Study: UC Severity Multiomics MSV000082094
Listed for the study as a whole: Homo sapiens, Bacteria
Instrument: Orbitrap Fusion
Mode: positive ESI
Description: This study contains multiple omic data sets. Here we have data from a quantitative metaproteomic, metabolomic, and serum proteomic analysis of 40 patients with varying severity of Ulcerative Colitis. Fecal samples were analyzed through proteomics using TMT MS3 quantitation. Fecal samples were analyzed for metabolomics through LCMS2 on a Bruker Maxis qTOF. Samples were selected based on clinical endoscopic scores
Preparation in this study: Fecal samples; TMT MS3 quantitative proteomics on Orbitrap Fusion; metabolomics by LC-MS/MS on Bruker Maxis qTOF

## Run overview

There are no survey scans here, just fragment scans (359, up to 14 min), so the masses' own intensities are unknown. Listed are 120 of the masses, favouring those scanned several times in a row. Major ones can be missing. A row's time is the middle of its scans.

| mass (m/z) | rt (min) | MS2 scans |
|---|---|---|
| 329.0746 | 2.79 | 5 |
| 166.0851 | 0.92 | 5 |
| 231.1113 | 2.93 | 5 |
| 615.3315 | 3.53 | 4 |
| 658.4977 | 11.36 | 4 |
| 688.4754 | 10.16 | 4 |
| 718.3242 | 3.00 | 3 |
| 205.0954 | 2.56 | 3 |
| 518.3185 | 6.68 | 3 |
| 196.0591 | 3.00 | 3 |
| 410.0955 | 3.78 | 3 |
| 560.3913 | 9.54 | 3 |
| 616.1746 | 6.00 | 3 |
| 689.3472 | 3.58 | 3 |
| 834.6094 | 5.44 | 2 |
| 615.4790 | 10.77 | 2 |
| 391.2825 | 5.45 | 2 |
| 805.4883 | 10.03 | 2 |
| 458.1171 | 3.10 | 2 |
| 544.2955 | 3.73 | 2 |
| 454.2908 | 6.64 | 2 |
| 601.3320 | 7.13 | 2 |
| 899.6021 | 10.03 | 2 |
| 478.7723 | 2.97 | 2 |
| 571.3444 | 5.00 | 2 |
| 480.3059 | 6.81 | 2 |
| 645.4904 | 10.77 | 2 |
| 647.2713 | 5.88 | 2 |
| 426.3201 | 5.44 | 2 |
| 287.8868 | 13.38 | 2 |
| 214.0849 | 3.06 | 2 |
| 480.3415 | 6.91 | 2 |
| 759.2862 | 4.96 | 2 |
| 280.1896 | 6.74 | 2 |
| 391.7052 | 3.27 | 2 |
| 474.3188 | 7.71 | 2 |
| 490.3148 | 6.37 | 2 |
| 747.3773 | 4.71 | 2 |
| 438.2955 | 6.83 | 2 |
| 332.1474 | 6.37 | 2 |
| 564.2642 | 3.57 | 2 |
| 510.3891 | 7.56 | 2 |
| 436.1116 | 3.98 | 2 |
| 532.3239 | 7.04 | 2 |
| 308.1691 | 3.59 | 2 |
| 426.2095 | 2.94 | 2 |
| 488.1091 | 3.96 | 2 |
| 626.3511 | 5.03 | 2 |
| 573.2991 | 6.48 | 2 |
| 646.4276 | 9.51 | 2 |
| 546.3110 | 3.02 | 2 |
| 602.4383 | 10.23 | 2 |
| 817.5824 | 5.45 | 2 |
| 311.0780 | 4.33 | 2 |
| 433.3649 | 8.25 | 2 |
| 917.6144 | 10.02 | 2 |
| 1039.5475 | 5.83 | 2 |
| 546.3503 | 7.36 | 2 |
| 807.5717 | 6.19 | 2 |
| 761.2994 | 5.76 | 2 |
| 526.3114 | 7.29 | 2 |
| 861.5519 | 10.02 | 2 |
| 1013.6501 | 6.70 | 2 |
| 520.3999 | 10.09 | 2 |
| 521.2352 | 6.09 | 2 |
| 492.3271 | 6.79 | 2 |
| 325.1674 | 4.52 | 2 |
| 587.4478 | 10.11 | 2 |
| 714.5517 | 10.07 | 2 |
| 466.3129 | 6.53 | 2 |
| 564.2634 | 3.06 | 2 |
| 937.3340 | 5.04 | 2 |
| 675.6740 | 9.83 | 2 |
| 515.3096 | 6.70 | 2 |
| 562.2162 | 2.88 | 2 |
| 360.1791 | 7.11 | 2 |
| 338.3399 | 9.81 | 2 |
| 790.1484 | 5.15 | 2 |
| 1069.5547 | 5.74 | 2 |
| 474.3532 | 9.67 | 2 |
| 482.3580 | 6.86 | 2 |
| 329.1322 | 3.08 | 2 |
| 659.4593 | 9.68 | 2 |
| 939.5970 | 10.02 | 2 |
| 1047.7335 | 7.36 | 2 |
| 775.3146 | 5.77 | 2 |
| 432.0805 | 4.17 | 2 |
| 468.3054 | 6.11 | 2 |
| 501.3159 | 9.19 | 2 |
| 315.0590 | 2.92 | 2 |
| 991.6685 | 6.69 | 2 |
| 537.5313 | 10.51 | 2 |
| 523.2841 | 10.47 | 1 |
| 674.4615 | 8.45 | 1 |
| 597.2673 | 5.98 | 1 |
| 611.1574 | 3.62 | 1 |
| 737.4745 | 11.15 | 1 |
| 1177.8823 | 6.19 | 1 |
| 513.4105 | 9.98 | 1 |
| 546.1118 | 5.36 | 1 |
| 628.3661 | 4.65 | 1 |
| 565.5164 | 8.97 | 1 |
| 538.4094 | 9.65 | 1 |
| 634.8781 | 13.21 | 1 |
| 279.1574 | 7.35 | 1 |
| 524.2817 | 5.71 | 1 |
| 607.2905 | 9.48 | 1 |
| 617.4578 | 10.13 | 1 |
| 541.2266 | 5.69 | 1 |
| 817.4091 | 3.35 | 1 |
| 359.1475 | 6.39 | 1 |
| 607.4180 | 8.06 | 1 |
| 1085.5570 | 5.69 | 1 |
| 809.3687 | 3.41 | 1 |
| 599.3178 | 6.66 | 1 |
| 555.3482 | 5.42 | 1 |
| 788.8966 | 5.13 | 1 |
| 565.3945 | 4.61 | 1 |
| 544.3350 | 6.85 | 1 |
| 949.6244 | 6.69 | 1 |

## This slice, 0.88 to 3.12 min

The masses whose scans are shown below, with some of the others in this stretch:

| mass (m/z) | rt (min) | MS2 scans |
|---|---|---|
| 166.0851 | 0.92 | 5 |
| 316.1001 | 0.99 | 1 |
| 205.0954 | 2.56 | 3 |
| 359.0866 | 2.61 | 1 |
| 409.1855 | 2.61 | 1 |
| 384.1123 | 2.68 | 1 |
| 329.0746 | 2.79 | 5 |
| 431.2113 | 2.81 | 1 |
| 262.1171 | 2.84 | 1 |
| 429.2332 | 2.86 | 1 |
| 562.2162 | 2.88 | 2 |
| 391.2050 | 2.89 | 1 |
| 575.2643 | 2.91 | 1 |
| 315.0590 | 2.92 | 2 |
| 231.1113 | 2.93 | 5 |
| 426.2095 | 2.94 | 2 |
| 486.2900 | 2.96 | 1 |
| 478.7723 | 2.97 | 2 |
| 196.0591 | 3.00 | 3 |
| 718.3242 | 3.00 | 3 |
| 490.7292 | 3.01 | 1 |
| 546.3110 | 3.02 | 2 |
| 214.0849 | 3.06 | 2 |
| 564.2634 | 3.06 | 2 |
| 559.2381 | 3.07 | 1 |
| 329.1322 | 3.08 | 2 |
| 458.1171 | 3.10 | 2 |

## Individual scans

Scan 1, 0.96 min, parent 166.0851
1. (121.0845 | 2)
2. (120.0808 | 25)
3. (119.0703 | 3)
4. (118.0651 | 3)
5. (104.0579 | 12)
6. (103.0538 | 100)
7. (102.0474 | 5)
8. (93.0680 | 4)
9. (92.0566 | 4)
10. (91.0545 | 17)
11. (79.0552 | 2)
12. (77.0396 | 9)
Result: Tentatively Phenylalanine, NC(Cc1ccccc1)C(=O)O (C9H11NO2, [M+H]+). Confidence 0.68.
Structure candidates for C9H11NO2 [M+H]+, most likely first:
- 68% Phenylalanine, NC(Cc1ccccc1)C(=O)O
- 32% other
Peak assignments:
- 91.0545 = C7H7+
- 103.0538 = C8H7+
- 120.0808 = C8H10N+

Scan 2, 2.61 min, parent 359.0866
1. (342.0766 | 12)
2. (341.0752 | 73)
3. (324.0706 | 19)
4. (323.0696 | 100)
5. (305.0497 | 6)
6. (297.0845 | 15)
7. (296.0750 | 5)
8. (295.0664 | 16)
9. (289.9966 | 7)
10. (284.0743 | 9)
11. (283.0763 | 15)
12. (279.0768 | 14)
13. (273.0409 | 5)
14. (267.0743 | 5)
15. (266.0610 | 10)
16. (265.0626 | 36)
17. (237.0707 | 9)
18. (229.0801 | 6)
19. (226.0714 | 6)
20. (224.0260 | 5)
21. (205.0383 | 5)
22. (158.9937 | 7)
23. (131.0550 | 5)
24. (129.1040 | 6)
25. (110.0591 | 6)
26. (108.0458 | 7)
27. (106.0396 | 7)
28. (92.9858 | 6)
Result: Best ion formula, uncertain: C17H15N2O7+. A better scan would help confirm this.

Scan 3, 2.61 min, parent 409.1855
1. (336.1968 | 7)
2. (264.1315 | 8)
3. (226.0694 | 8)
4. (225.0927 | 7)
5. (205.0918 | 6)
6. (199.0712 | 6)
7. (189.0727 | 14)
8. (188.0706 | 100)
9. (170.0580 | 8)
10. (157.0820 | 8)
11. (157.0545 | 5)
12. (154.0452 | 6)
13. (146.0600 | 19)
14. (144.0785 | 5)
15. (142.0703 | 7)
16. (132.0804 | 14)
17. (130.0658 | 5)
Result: Composition C22H25N4O4+; not identified further. Confidence 0.99. Class: Indoles and derivatives.
Peak assignments:
- 132.0804 = C9H10N+
- 146.0600 = C9H8NO+
- 188.0706 = C11H10NO2+
- 199.0712 = C8H11N2O4+
- 205.0918 = C6H13N4O4+

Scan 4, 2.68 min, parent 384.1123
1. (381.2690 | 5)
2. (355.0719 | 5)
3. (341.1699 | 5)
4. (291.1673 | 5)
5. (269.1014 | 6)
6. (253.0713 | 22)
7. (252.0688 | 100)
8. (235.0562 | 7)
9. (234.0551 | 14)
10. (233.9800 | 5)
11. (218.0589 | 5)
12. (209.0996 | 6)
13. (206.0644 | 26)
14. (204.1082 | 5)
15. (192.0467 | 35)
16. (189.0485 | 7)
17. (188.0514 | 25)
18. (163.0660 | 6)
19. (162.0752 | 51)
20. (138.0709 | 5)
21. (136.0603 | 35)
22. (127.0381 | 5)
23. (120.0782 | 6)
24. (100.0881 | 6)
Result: Tentative: S-N6-succinyladenosine (C14H17N5O8, [M+H]+), O=C(O)CC(Nc1ncnc2c1ncn2C1OC(CO)C(O)C1O)C(=O)O, or a close isomer. Compound class: Nucleosides, nucleotides, and analogues > Purine nucleosides.
Peak assignments:
- 162.0752 = C6H12NO4+
- 206.0644 = C7H12NO6+

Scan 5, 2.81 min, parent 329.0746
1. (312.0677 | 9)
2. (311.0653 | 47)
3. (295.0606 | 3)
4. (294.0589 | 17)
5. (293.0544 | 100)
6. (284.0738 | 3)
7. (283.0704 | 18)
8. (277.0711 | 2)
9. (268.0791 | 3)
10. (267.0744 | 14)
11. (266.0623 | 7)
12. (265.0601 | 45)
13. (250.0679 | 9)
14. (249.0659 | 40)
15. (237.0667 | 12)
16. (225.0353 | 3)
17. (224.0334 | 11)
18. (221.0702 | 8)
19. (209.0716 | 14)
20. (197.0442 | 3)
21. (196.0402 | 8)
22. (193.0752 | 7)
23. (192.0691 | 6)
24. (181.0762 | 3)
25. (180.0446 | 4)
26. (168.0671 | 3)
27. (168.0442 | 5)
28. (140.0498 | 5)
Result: C16H13N2O6+; most likely C16H12N2O6 as [M+H]+. No structure assigned. Confidence 0.96.
Structure candidates for C16H12N2O6 [M+H]+, most likely first:
- 11% Actinocin, Cc1c2oc3c(C)ccc(C(=O)O)c3nc-2c(C(=O)O)c(N)c1=O
- 89% other
Peak assignments:
- 168.0442 = C11H6NO+
- 193.0752 = C13H9N2+
- 221.0702 = C14H9N2O+
- 265.0601 = C15H9N2O3+
- 267.0744 = C15H11N2O3+
- 283.0704 = C15H11N2O4+
- 293.0544 = C16H9N2O4+
- 311.0653 = C16H11N2O5+

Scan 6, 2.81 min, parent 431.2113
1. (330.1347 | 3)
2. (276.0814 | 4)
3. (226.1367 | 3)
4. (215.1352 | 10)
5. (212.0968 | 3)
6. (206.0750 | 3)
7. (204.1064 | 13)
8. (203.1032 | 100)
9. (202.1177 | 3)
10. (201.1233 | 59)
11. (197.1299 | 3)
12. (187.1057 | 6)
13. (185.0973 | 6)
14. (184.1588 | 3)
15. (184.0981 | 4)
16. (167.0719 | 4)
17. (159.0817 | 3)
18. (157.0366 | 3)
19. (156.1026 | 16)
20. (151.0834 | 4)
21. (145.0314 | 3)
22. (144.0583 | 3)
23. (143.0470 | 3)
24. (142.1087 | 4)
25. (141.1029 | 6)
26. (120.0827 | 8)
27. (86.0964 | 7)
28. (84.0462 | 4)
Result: Best ion formula, uncertain: C18H31N4O8+. The call may need more than this one scan.

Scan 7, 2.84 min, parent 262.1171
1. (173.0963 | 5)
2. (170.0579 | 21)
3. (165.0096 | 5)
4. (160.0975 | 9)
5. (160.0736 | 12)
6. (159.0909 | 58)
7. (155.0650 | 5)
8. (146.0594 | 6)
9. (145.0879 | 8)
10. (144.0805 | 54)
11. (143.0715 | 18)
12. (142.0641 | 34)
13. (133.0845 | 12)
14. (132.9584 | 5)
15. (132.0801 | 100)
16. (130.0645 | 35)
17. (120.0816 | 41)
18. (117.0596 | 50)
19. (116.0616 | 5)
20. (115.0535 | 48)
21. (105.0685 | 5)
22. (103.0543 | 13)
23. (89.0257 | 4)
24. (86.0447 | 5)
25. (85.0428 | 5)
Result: Likely Trp-gly, NC(Cc1c[nH]c2ccccc12)C(=O)NCC(=O)O or a close isomer (C13H15N3O3, [M+H]+). Confidence 0.85. Class: Carboxylic acids and derivatives.
Peak assignments:
- 103.0543 = C8H7+
- 105.0685 = C8H9+
- 115.0535 = C9H7+
- 130.0645 = C9H8N+
- 132.0801 = C9H10N+
- 142.0641 = C10H8N+
- 143.0715 = C10H9N+•
- 144.0805 = C10H10N+
- 146.0594 = C9H8NO+
- 159.0909 = C10H11N2+

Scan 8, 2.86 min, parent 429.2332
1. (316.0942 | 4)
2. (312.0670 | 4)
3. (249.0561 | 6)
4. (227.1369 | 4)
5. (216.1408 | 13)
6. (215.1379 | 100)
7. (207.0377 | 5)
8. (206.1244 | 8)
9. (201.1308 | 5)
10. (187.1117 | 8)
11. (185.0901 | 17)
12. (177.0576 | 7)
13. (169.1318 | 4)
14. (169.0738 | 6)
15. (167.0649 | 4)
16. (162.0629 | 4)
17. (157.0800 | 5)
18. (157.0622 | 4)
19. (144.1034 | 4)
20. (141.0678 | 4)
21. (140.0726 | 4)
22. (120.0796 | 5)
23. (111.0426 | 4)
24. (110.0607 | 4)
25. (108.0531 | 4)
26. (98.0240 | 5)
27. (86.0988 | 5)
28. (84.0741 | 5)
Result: C19H33N4O7+; most likely C19H32N4O7 as [M+H]+. No structure assigned. A better scan would help confirm this. Confidence 0.77.
Structure candidates for C19H32N4O7 [M+H]+, most likely first:
- 10% CC(C)C(N)C(=O)NC(CC(=O)O)C(=O)N1CCCC1C(=O)NC(C(=O)O)C(C)C (in silico)
- 90% other
Peak assignments:
- 98.0240 = C4H4NO2+
- 111.0426 = C6H7O2+
- 120.0796 = C8H10N+
- 167.0649 = C4H11N2O5+
- 169.1318 = C9H17N2O+
- 187.1117 = C13H15O+
- 215.1379 = C10H19N2O3+
- 227.1369 = C11H19N2O3+

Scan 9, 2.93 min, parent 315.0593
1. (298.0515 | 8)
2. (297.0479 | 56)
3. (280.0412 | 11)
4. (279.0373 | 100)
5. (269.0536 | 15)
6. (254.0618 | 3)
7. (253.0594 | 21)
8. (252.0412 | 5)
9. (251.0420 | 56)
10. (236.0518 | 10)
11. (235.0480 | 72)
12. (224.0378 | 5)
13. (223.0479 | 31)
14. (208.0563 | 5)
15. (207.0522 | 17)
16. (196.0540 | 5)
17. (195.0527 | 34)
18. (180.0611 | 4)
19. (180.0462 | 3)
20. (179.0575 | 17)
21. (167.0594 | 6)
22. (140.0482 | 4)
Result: C15H11N2O6+; most likely C15H10N2O6 as [M+H]+. No structure assigned. Confidence 0.97.
Peak assignments:
- 140.0482 = C10H6N+
- 167.0594 = C11H7N2+
- 251.0420 = C11H9NO6+•
- 253.0594 = C14H9N2O3+
- 269.0536 = C14H9N2O4+
- 297.0479 = C15H9N2O5+

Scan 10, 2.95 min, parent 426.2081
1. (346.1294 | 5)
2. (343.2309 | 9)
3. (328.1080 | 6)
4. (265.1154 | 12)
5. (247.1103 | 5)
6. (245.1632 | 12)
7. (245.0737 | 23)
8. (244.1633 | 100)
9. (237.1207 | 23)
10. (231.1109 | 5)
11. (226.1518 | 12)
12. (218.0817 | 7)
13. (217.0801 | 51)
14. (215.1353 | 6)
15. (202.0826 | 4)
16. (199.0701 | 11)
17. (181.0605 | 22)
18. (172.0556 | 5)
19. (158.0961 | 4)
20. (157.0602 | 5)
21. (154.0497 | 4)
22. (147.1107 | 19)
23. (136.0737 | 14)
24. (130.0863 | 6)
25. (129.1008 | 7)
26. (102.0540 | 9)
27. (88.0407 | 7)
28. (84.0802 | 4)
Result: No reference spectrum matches. Formula: undetermined. Low-mass fragments fit 130.0863 C6H12NO2+, 102.0540 C4H8NO2+.

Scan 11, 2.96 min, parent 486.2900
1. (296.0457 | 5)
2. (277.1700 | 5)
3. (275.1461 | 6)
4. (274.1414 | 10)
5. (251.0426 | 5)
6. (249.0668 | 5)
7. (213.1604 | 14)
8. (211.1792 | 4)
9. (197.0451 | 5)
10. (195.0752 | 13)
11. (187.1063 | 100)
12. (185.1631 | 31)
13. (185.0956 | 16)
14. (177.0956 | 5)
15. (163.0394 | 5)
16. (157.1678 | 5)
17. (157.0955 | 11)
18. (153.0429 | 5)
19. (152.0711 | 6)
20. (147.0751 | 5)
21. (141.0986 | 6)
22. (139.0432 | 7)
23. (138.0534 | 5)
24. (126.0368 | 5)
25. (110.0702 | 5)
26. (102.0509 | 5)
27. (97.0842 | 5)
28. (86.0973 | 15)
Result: Best ion formula, uncertain: C22H40N5O7+. Confidence 0.52.
Structure candidates for C22H39N5O7 [M+H]+, most likely first:
- 10% CC(C)CC(NC(=O)C(N)C(C)C)C(=O)NC(CO)C(=O)N1CCCC1C(=O)NC(C)C(=O)O
- 90% other
Peak assignments:
- 110.0702 = C5H8N3+
- 138.0534 = C7H8NO2+
- 147.0751 = C5H11N2O3+
- 157.0955 = C7H13N2O2+
- 185.0956 = C13H13O+
- 185.1631 = C10H21N2O+
- 187.1063 = C8H15N2O3+
- 195.0752 = C9H11N2O3+
- 211.1792 = C12H23N2O+

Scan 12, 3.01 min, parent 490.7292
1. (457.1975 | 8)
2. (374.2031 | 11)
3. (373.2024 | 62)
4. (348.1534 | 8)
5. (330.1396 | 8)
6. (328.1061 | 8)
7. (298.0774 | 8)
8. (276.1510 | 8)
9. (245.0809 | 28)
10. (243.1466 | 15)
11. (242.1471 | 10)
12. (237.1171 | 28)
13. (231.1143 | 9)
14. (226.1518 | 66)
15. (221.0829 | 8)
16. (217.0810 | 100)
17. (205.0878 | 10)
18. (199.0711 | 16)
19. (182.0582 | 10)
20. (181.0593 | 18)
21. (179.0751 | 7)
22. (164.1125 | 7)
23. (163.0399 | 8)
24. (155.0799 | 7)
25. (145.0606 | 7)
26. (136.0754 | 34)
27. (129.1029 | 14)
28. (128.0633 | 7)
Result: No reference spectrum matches. Formula: undetermined. Low-mass fragments fit 136.0754 C8H10NO+. Commonly read as 136.0754 (tyrosine immonium), though other structures fit.

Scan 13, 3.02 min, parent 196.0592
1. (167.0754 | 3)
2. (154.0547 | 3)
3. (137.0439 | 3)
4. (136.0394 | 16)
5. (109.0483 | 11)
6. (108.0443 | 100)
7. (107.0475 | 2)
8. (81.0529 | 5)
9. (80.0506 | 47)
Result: [M+H]+ of C9H9NO4, probably N-Acetyl Mesalazine, CC(=O)Nc1ccc(O)c(C(=O)O)c1. Confidence 0.82. Class: Benzene and substituted derivatives. A better scan would help confirm this.
Structure candidates for C9H9NO4 [M+H]+, most likely first:
- 82% N-Acetyl Mesalazine, CC(=O)Nc1ccc(O)c(C(=O)O)c1
- 18% other
Peak assignments:
- 108.0443 = C6H6NO+
- 136.0394 = C7H6NO2+

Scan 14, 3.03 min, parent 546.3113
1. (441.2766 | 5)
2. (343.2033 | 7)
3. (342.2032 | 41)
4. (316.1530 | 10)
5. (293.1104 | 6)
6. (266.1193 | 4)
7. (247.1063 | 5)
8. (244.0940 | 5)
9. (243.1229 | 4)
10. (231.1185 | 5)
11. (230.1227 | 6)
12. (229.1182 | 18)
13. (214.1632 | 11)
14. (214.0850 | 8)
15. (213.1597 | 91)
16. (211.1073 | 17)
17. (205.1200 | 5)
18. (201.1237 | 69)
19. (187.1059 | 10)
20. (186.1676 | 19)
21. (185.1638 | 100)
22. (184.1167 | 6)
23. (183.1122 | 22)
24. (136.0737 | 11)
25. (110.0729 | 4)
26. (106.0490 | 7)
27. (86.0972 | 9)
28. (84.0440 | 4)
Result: C24H44N5O9+; most likely C24H43N5O9 as [M+H]+. No structure assigned. Confidence 0.97.
Peak assignments:
- 106.0490 = C3H8NO3+
- 136.0737 = C6H8N4+•
- 183.1122 = C9H15N2O2+
- 185.1638 = C10H21N2O+
- 187.1059 = C8H15N2O3+
- 211.1073 = C10H15N2O3+
- 213.1597 = C11H21N2O2+
- 214.0850 = C13H12NO2+
- 229.1182 = C10H17N2O4+
- 247.1063 = C13H15N2O3+
- 342.2032 = C21H28NO3+

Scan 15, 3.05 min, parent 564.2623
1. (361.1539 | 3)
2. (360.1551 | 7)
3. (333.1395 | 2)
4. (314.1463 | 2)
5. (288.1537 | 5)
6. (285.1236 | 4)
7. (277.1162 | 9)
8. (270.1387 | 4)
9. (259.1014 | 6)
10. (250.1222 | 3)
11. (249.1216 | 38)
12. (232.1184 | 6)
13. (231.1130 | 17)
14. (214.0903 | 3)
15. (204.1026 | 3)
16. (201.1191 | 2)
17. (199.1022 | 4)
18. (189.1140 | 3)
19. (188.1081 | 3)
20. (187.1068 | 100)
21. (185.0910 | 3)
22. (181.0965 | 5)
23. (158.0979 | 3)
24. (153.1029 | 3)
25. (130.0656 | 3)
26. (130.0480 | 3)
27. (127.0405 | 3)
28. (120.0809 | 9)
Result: C26H38N5O9+; most likely C26H37N5O9 as [M+H]+. No structure assigned. Confidence 0.96. Class: Polypeptides.
Structure candidates for C26H37N5O9 [M+H]+, most likely first:
- 20% CC(NC(=O)C1CCCN1C(=O)C(NC(=O)C(Cc1ccccc1)NC(=O)C(N)CCC(=O)O)C(C)O)C(=O)O (in silico)
- 80% other
Peak assignments:
- 120.0809 = C8H10N+
- 181.0965 = C9H13N2O2+
- 187.1068 = C8H15N2O3+
- 199.1022 = C4H15N4O5+
- 249.1216 = C13H17N2O3+
- 277.1162 = C14H17N2O4+
- 288.1537 = C12H22N3O5+

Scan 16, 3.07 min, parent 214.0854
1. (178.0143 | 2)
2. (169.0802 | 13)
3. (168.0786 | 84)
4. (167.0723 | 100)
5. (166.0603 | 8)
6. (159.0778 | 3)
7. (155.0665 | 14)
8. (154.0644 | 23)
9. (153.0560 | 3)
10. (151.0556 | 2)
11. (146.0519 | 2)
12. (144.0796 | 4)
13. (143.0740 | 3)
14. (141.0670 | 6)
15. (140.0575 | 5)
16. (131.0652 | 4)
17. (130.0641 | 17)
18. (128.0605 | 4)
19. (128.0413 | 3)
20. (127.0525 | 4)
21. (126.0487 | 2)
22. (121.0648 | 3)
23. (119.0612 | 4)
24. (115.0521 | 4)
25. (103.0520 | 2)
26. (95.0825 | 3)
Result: Best ion formula, uncertain: C13H12NO2+. Another ion of the same compound would help confirm this. Confidence 0.55.
Peak assignments:
- 130.0641 = C9H8N+
- 154.0644 = C11H8N+
- 167.0723 = C12H9N+•

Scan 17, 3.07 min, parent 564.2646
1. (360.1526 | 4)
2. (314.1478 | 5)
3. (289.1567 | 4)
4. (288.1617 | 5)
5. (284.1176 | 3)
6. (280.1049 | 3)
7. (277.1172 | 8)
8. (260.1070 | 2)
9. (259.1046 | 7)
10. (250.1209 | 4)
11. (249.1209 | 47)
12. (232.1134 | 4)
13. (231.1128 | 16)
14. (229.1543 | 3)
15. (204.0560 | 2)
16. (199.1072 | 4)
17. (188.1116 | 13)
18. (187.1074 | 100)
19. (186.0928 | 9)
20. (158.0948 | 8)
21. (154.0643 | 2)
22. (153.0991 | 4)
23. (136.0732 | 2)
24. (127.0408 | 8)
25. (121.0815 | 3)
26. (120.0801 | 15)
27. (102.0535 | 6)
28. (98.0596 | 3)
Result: C26H38N5O9+; most likely C26H37N5O9 as [M+H]+. No structure assigned. Confidence 0.95. Class: Polypeptides.
Structure candidates for C26H37N5O9 [M+H]+, most likely first:
- 20% CC(NC(=O)C1CCCN1C(=O)C(NC(=O)C(Cc1ccccc1)NC(=O)C(N)CCC(=O)O)C(C)O)C(=O)O (in silico)
- 80% other
Peak assignments:
- 102.0535 = C4H8NO2+
- 120.0801 = C8H10N+
- 158.0948 = C11H12N+
- 187.1074 = C8H15N2O3+
- 199.1072 = C9H15N2O3+
- 250.1209 = C17H16NO+
- 277.1172 = C14H17N2O4+
- 314.1478 = C17H20N3O3+

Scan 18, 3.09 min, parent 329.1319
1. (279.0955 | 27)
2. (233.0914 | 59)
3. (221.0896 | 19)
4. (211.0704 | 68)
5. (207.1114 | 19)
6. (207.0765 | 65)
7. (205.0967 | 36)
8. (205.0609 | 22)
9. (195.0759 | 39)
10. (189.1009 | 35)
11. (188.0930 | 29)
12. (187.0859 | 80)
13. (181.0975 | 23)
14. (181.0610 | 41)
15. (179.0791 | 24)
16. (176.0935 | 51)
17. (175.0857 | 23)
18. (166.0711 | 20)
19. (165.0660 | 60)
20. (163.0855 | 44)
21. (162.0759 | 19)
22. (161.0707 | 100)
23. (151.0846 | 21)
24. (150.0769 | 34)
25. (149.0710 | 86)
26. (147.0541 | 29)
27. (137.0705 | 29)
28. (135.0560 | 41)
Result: Composition C14H21N2O7+; not identified further. Confidence 0.93.
Peak assignments:
- 137.0705 = C7H9N2O+
- 147.0541 = C8H7N2O+
- 149.0710 = C8H9N2O+
- 161.0707 = C9H9N2O+
- 163.0855 = C9H11N2O+
- 165.0660 = C8H9N2O2+
- 175.0857 = C10H11N2O+
- 176.0935 = C10H12N2O+•
- 187.0859 = C11H11N2O+
- 188.0930 = C11H12N2O+•
- 189.1009 = C11H13N2O+
- 195.0759 = C9H11N2O3+
- 205.0967 = C11H13N2O2+
- 207.1114 = C11H15N2O2+
- 211.0704 = C9H11N2O4+
- 233.0914 = C12H13N2O3+
- 279.0955 = C13H15N2O5+

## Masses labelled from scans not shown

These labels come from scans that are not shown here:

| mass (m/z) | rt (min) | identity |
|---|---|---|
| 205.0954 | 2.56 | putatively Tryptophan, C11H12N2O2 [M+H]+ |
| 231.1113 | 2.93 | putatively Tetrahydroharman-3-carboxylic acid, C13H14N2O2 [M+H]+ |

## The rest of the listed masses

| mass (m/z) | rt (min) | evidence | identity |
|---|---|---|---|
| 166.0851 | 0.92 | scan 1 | tentatively Phenylalanine, C9H11NO2 [M+H]+ |
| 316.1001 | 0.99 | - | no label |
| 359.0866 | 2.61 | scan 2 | tentatively C17H15N2O7+ |
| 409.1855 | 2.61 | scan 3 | C22H25N4O4+ |
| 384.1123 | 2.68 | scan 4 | tentatively S-N6-succinyladenosine or an isomer, C14H17N5O8 [M+H]+ |
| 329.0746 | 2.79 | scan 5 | probably C16H12N2O6 [M+H]+ |
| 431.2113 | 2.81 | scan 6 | tentatively C18H31N4O8+ |
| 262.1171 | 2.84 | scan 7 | likely Trp-gly or an isomer, C13H15N3O3 [M+H]+ |
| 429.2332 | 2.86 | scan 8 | probably C19H32N4O7 [M+H]+ |
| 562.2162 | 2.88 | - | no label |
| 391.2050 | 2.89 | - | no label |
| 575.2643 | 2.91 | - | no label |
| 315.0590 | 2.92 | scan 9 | probably C15H10N2O6 [M+H]+ |
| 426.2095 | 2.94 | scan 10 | no label |
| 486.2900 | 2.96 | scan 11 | tentatively C22H40N5O7+ |
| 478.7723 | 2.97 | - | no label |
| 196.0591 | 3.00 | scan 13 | likely N-Acetyl Mesalazine, C9H9NO4 [M+H]+ |
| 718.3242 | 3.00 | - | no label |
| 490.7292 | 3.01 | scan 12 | no label |
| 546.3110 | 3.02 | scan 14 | probably C24H43N5O9 [M+H]+ |
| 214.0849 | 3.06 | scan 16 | tentatively C13H12NO2+ |
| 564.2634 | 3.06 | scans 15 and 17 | probably C26H37N5O9 [M+H]+ |
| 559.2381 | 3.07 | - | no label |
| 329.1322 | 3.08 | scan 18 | C14H21N2O7+ |
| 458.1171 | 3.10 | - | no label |